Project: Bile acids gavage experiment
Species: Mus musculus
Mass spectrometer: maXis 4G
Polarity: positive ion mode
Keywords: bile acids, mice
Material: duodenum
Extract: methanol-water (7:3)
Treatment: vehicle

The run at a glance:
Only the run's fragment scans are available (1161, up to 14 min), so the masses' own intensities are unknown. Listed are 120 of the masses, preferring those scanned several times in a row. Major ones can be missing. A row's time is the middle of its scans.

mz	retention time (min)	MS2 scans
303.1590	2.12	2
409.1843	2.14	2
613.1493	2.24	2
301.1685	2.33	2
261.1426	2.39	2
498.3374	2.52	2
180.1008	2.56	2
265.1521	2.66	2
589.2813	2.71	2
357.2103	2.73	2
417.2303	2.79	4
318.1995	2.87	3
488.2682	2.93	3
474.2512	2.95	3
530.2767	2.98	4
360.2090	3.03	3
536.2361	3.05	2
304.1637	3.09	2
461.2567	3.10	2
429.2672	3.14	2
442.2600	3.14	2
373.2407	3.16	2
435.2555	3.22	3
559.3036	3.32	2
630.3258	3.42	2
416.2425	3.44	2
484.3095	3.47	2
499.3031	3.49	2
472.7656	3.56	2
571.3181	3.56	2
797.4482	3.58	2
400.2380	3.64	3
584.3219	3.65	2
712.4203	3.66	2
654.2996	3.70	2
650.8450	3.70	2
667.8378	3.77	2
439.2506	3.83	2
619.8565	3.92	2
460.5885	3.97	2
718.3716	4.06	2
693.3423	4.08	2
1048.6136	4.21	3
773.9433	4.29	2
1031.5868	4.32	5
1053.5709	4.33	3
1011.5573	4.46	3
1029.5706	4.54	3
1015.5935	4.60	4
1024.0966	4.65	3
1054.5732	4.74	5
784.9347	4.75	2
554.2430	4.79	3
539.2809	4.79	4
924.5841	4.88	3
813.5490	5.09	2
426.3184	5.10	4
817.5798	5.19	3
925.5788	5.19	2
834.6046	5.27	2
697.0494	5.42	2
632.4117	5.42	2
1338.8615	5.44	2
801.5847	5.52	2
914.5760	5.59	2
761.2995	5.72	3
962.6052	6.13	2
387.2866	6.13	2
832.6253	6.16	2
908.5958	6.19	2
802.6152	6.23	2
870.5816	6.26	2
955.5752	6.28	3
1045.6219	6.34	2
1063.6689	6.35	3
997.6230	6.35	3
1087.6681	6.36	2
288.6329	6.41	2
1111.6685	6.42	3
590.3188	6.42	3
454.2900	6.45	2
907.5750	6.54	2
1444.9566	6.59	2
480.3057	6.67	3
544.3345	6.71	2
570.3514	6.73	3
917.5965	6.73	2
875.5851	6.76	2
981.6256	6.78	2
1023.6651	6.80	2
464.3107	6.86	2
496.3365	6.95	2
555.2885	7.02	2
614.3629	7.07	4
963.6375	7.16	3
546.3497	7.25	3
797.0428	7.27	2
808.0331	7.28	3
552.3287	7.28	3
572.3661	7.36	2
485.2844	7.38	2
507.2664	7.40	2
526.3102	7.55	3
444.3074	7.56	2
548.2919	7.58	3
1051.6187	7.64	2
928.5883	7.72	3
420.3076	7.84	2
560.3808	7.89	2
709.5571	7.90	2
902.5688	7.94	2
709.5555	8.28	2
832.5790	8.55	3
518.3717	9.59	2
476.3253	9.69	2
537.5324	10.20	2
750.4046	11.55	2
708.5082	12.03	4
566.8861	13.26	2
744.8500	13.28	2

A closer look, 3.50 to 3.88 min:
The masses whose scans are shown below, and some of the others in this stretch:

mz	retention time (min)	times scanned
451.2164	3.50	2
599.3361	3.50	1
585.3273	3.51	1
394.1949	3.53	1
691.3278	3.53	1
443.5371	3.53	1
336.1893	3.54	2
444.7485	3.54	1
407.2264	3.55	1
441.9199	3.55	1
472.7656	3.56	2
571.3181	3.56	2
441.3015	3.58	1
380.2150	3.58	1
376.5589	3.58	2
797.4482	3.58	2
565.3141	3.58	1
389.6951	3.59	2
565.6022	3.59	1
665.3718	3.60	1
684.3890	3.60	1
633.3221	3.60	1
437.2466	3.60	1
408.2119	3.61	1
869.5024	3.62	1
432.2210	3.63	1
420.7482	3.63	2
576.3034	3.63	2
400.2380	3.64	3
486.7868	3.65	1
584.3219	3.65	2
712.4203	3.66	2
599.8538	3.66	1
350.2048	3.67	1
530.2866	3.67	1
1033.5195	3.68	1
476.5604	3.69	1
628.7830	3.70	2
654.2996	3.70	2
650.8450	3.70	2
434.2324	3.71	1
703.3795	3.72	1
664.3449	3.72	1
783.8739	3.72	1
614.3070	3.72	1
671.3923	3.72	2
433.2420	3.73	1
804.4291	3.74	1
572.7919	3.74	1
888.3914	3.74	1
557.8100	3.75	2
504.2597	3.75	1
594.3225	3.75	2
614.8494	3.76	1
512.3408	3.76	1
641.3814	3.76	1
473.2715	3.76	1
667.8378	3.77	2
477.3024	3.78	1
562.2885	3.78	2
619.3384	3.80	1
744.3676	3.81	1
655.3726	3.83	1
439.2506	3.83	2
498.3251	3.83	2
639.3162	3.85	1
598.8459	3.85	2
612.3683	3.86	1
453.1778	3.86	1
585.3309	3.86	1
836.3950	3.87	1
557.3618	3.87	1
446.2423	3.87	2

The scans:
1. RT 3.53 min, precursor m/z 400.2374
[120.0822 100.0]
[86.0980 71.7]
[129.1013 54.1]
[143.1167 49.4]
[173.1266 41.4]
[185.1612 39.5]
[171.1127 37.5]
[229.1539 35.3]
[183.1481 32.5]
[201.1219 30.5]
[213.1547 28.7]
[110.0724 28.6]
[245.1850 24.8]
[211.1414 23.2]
No annotation.

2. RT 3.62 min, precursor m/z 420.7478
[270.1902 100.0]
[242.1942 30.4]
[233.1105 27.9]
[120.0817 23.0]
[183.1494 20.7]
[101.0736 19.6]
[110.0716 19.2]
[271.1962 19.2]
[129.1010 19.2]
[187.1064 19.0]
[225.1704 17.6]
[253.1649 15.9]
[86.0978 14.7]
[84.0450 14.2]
Low-mass fragments fit 84.0450 C4H6NO+.

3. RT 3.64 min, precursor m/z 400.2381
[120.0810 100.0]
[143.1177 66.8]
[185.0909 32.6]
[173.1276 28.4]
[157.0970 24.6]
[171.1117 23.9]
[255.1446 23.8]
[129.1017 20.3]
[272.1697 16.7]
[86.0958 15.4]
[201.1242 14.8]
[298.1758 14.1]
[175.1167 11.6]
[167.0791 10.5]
Low-mass fragments fit 143.1177 C7H15N2O+, 120.0810 C8H10N+, 86.0958 C5H12N+. Possible markers: 120.0810 (phenylalanine immonium), 86.0958 (leucine or isoleucine immonium).

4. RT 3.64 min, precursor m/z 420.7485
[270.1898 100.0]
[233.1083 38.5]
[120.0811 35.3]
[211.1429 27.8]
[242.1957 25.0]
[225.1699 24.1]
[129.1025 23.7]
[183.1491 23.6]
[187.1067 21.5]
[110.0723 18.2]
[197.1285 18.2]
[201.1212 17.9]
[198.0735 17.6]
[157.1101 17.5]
Low-mass fragments fit 129.1025 C6H13N2O+, 120.0811 C8H10N+. Possible markers: 120.0811 (phenylalanine immonium).

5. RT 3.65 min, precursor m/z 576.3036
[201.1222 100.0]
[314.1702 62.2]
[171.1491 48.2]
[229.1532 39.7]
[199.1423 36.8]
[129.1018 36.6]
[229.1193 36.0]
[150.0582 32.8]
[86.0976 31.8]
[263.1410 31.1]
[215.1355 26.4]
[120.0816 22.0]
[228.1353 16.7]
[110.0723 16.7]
Ion C25H46N5O8S+, likely [M+H]+ of C25H45N5O8S; structure open. Estimated probability 0.95. Likely class: Carboxylic acids and derivatives.
Chance of each structure for C25H45N5O8S [M+H]+: 0.09 CSCCC(NC(=O)C(CC(C)C)NC(=O)C(CC(=O)O)NC(=O)C(NC(=O)C(N)C(C)C)C(C)C)C(=O)O (in silico) | 0.05 CCC(C)C(NC(=O)C(CC(=O)O)NC(=O)C(NC(=O)C(N)C(C)C)C(C)C)C(=O)NC(CCSC)C(=O)O (in silico) | 0.86 none of these
Peaks: m/z 129.1018 C6H13N2O+ | m/z 150.0582 C5H12NO2S+ | m/z 171.1491 C9H19N2O+ | m/z 201.1222 C9H17N2O3+ | m/z 229.1193 C13H15N3O+• | m/z 229.1532 C11H21N2O3+ | m/z 314.1702 C14H24N3O5+

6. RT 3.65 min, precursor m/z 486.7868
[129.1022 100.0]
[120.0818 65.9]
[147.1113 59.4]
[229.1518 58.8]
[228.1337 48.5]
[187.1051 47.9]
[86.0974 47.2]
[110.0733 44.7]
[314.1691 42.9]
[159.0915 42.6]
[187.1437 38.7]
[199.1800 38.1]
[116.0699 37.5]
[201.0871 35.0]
Low-mass fragments fit 159.0915 C10H11N2+, 129.1022 C6H13N2O+, 116.0699 C5H10NO2+. Possible markers: 159.0915 (tryptophan immonium).

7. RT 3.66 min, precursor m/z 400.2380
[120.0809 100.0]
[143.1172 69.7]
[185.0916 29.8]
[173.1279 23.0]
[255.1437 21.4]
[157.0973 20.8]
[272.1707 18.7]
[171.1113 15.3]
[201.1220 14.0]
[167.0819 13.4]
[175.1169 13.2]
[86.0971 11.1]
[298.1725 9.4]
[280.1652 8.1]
Low-mass fragments fit 120.0809 C8H10N+, 86.0971 C5H12N+. Possible markers: 120.0809 (phenylalanine immonium).

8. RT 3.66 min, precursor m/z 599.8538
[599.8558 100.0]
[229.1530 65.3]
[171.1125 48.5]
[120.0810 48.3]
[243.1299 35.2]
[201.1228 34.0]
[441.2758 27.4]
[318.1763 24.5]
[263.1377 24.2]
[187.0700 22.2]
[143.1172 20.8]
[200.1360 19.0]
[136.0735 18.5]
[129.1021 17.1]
Low-mass fragments fit 129.1021 C6H13N2O+, 120.0810 C8H10N+. Possible markers: 120.0810 (phenylalanine immonium).

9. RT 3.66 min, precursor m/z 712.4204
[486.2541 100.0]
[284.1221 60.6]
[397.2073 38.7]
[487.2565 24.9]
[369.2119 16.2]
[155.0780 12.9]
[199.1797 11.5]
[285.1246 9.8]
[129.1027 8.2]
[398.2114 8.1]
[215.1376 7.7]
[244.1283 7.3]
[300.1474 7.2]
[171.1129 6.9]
Ion C33H58N7O10+, likely [M+H]+ of C33H57N7O10; structure open. Estimated probability 0.90.
Peaks: m/z 129.1027 C6H13N2O+ | m/z 171.1129 C8H15N2O2+ | m/z 199.1797 C11H23N2O+ | m/z 215.1376 C10H19N2O3+ | m/z 244.1283 C10H18N3O4+ | m/z 300.1474 C20H18N3+ | m/z 486.2541 C21H36N5O8+

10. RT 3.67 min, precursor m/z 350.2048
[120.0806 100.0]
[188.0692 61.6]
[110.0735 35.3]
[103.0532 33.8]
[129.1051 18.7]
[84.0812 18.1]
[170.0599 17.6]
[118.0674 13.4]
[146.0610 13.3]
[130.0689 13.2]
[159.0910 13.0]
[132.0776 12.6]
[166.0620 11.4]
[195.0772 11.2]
Best ion formula, uncertain: C18H28N3O4+. Estimated probability 0.65.
Peaks: m/z 84.0812 C5H10N+ | m/z 103.0532 C8H7+ | m/z 120.0806 C8H10N+ | m/z 159.0910 C10H11N2+ (loss of C8H17NO4) | m/z 166.0620 C9H10O3+• | m/z 170.0599 C11H8NO+ | m/z 188.0692 C11H10NO2+ (loss of C7H18N2O2)

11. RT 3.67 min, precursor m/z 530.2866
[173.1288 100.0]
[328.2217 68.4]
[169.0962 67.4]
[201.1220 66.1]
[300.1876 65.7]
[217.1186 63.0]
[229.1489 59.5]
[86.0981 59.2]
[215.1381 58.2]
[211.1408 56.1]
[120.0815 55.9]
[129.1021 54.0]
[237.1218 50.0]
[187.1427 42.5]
Low-mass fragments fit 129.1021 C6H13N2O+.

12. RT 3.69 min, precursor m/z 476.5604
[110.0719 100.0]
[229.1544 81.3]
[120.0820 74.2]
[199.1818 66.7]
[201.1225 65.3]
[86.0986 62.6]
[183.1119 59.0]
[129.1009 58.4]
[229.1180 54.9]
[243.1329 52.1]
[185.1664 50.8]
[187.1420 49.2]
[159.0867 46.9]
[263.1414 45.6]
Unknown.

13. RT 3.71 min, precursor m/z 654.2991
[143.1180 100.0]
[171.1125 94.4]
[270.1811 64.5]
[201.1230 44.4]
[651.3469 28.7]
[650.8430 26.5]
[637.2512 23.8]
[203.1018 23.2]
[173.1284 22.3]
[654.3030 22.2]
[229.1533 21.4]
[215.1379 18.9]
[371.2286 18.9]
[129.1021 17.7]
Low-mass fragments fit 143.1180 C7H15N2O+, 129.1021 C6H13N2O+.

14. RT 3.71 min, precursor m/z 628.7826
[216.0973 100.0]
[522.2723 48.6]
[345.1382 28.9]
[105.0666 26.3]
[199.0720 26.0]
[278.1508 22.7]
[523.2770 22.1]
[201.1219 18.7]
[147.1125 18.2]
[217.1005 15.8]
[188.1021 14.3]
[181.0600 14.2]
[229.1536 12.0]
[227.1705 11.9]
Low-mass fragments fit 147.1125 C6H15N2O2+.

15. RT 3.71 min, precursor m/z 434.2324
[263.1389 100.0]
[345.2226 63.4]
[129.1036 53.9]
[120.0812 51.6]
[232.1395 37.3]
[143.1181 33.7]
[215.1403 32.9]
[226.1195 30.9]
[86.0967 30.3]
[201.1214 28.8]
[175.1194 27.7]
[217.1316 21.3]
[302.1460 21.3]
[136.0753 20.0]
Low-mass fragments fit 143.1181 C7H15N2O+, 120.0812 C8H10N+, 86.0967 C5H12N+. Possible markers: 120.0812 (phenylalanine immonium), 86.0967 (leucine or isoleucine immonium).

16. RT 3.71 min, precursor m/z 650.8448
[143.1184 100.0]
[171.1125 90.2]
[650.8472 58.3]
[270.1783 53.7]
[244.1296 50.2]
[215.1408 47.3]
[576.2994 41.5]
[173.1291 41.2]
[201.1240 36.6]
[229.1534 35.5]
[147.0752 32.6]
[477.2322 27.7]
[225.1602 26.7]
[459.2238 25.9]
Low-mass fragments fit 147.0752 C5H11N2O3+, 143.1184 C7H15N2O+.

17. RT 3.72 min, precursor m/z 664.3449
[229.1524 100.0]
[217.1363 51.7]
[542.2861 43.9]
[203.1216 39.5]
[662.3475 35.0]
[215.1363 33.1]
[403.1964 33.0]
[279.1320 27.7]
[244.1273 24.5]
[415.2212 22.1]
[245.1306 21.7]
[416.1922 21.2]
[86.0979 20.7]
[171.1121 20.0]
Unknown.

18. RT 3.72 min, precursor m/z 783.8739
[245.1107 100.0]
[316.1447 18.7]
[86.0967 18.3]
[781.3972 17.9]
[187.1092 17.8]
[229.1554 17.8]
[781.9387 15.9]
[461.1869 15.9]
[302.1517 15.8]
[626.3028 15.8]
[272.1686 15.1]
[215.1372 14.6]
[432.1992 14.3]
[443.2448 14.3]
Low-mass fragments fit 86.0967 C5H12N+. Possible markers: 86.0967 (leucine or isoleucine immonium).

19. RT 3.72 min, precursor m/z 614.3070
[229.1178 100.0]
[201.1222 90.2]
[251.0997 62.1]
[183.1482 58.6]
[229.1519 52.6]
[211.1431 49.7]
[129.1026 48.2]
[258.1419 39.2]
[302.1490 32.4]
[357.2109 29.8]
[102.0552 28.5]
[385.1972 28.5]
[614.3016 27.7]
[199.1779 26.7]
Low-mass fragments fit 129.1026 C6H13N2O+, 102.0552 C4H8NO2+.

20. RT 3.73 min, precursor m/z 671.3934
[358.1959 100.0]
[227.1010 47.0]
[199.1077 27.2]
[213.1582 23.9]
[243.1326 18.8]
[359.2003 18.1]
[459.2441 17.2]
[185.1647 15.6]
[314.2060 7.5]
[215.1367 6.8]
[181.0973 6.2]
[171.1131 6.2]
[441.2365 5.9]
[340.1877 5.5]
Ion C31H55N6O10+, likely [M+H]+ of C31H54N6O10; structure open. Estimated probability 0.94.
Peaks: m/z 171.1131 C8H15N2O2+ | m/z 181.0973 C9H13N2O2+ | m/z 185.1647 C10H21N2O+ | m/z 199.1077 C9H15N2O3+ | m/z 243.1326 C11H19N2O4+ | m/z 314.2060 C15H28N3O4+ | m/z 358.1959 C16H28N3O6+ | m/z 459.2441 C20H35N4O8+

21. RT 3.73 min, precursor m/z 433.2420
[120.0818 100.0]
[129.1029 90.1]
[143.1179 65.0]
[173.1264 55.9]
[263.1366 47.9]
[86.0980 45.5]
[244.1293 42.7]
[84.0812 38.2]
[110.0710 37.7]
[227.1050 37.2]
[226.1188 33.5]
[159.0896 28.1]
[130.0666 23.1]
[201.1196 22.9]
Low-mass fragments fit 143.1179 C7H15N2O+, 129.1029 C6H13N2O+, 84.0812 C5H10N+. Possible markers: 84.0812 (lysine or pipecolate immonium).

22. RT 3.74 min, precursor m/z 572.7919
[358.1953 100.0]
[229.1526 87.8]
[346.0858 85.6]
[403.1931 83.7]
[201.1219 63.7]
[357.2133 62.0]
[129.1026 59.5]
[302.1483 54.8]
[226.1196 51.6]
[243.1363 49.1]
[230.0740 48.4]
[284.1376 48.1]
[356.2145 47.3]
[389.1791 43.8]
Low-mass fragments fit 129.1026 C6H13N2O+.

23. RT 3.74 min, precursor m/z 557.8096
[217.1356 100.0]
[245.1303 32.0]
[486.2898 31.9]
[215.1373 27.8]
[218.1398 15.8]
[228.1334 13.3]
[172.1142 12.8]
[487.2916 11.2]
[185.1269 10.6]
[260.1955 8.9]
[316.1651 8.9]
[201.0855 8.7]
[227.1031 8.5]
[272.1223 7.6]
Unassigned.

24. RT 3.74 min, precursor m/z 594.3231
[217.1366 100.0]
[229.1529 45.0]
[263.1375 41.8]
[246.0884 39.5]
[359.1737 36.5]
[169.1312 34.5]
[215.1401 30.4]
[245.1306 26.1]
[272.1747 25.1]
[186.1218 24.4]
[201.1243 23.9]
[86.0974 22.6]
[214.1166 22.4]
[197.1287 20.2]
No annotation.

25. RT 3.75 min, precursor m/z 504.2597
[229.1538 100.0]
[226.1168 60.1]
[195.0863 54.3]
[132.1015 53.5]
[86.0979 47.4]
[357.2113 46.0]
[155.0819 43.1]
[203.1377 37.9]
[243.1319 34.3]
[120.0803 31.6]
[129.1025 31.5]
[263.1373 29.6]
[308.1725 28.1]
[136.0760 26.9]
Best ion formula, uncertain: C24H42NO8S+. This spectrum alone may not be enough to confirm it.

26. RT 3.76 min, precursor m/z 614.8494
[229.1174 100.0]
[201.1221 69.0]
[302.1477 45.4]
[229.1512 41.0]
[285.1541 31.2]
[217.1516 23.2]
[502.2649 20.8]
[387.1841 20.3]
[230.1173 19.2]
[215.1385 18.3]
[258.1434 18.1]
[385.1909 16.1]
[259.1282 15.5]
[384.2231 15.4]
Not annotated.

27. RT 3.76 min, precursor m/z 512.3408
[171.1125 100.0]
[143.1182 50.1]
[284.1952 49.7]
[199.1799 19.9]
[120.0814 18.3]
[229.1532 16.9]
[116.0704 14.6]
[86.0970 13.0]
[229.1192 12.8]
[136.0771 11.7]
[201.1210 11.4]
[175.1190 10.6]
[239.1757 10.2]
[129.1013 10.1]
Ion C25H46N5O6+, likely [M+H]+ of C25H45N5O6; structure open. Estimated probability 0.86.
Peaks: m/z 86.0970 C5H12N+ | m/z 116.0704 C5H10NO2+ | m/z 120.0814 C8H10N+ | m/z 129.1013 C6H13N2O+ | m/z 143.1182 C7H15N2O+ | m/z 171.1125 C8H15N2O2+ | m/z 175.1190 C6H15N4O2+ | m/z 199.1799 C11H23N2O+ | m/z 229.1192 C13H15N3O+• | m/z 229.1532 C11H21N2O3+ | m/z 239.1757 C13H23N2O2+ | m/z 284.1952 C14H26N3O3+

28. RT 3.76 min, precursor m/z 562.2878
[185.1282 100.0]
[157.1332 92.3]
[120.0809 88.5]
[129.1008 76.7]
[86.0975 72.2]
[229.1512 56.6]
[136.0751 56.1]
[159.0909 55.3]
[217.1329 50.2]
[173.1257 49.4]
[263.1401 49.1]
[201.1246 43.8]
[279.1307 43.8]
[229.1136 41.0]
Low-mass fragments fit 159.0909 C10H11N2+, 120.0809 C8H10N+. Possible markers: 159.0909 (tryptophan immonium), 120.0809 (phenylalanine immonium).

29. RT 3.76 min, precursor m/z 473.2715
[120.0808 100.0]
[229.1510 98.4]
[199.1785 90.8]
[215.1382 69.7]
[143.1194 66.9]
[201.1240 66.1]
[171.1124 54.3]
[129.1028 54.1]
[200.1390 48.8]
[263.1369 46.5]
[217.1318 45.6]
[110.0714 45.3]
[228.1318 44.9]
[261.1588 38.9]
Best ion formula, uncertain: C25H37N4O5+. This scan alone may not settle the call. Estimated probability 0.71.
Peaks: m/z 110.0714 C5H8N3+ | m/z 120.0808 C8H10N+ | m/z 129.1028 C6H13N2O+ | m/z 171.1124 C8H15N2O2+ | m/z 200.1390 C9H18N3O2+ | m/z 201.1240 C9H17N2O3+ | m/z 215.1382 C10H19N2O3+ | m/z 217.1318 C13H17N2O+ | m/z 261.1588 C15H21N2O2+ | m/z 263.1369 C14H19N2O3+

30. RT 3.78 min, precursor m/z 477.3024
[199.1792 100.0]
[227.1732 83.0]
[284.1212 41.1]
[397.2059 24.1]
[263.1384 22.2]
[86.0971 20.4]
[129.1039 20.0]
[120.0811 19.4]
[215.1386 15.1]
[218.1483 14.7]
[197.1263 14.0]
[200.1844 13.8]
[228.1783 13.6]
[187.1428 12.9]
Low-mass fragments fit 120.0811 C8H10N+, 86.0971 C5H12N+. Possible markers: 120.0811 (phenylalanine immonium), 86.0971 (leucine or isoleucine immonium).

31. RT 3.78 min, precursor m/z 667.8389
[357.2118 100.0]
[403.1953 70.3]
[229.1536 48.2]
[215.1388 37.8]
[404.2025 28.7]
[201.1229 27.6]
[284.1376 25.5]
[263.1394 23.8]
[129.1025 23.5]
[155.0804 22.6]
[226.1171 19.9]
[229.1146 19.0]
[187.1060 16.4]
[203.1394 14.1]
Low-mass fragments fit 129.1025 C6H13N2O+.

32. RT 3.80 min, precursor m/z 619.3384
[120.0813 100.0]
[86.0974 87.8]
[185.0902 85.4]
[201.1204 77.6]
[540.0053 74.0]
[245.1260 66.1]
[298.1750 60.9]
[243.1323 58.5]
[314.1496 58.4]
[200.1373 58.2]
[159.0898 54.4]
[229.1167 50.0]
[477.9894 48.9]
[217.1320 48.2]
Low-mass fragments fit 120.0813 C8H10N+. Possible markers: 120.0813 (phenylalanine immonium).

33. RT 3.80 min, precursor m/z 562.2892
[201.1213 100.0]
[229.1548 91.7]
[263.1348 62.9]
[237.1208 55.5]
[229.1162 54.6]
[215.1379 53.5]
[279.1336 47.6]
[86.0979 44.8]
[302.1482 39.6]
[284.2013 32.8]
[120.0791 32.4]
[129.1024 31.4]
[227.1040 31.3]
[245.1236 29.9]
Low-mass fragments fit 129.1024 C6H13N2O+.

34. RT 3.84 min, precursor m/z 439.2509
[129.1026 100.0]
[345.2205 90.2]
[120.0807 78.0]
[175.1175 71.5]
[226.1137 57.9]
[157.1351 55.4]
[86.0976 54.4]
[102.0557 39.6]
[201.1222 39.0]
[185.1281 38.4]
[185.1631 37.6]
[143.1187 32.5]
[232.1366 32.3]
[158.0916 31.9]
Low-mass fragments fit 158.0916 C6H12N3O2+, 129.1026 C6H13N2O+, 120.0807 C8H10N+. Possible markers: 120.0807 (phenylalanine immonium).

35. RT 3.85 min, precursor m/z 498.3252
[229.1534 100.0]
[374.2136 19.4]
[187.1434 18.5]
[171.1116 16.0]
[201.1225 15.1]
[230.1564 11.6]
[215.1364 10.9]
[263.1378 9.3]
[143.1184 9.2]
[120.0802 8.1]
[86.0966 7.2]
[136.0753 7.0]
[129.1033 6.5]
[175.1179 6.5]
Ion C24H44N5O6+, likely [M+H]+ of C24H43N5O6; structure open. Estimated probability 0.87.
Peaks: m/z 86.0966 C5H12N+ | m/z 120.0802 C8H10N+ | m/z 136.0753 C8H10NO+ | m/z 143.1184 C7H15N2O+ | m/z 171.1116 C8H15N2O2+ | m/z 175.1179 C6H15N4O2+ | m/z 187.1434 C9H19N2O2+ | m/z 201.1225 C9H17N2O3+ | m/z 229.1534 C11H21N2O3+ | m/z 263.1378 C14H19N2O3+ | m/z 374.2136 C16H30N4O6+•

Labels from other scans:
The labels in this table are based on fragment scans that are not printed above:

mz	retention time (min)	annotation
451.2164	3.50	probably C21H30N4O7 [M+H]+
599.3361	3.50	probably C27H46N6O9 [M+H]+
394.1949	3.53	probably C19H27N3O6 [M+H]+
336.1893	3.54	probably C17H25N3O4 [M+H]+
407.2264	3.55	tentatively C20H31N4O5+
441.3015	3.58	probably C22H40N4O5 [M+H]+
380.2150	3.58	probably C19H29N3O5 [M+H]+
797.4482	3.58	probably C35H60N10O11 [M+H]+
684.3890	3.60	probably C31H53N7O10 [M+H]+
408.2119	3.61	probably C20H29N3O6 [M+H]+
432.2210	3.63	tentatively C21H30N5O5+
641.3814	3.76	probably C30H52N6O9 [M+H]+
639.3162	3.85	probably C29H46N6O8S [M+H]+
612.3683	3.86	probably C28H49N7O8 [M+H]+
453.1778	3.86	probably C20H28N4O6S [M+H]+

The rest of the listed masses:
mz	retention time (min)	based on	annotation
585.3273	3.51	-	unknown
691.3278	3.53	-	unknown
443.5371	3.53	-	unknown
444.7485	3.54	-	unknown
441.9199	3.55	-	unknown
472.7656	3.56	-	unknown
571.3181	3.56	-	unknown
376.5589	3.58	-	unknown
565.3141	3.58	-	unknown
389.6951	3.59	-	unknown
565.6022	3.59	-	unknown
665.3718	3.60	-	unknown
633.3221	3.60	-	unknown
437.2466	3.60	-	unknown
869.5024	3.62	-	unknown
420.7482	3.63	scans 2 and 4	unknown
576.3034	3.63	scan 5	probably C25H45N5O8S [M+H]+
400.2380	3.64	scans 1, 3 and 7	unknown
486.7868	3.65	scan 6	unknown
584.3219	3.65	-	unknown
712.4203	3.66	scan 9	probably C33H57N7O10 [M+H]+
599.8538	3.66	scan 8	unknown
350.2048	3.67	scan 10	tentatively C18H28N3O4+
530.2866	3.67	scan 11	unknown
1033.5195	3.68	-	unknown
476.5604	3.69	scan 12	unknown
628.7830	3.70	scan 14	unknown
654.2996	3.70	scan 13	unknown
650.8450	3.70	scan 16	unknown
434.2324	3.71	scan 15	unknown
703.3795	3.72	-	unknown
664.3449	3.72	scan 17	unknown
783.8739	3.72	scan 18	unknown
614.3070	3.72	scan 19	unknown
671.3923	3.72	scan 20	probably C31H54N6O10 [M+H]+
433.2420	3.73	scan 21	unknown
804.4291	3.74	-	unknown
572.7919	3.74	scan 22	unknown
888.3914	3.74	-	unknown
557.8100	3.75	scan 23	unknown
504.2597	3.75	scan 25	tentatively C24H42NO8S+
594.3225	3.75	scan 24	unknown
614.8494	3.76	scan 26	unknown
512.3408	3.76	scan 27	probably C25H45N5O6 [M+H]+
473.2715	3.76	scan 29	tentatively C25H37N4O5+
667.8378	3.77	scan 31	unknown
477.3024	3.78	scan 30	unknown
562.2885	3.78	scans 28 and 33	unknown
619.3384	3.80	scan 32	unknown
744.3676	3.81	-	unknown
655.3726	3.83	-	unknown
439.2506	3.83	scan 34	unknown
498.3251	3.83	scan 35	probably C24H43N5O6 [M+H]+
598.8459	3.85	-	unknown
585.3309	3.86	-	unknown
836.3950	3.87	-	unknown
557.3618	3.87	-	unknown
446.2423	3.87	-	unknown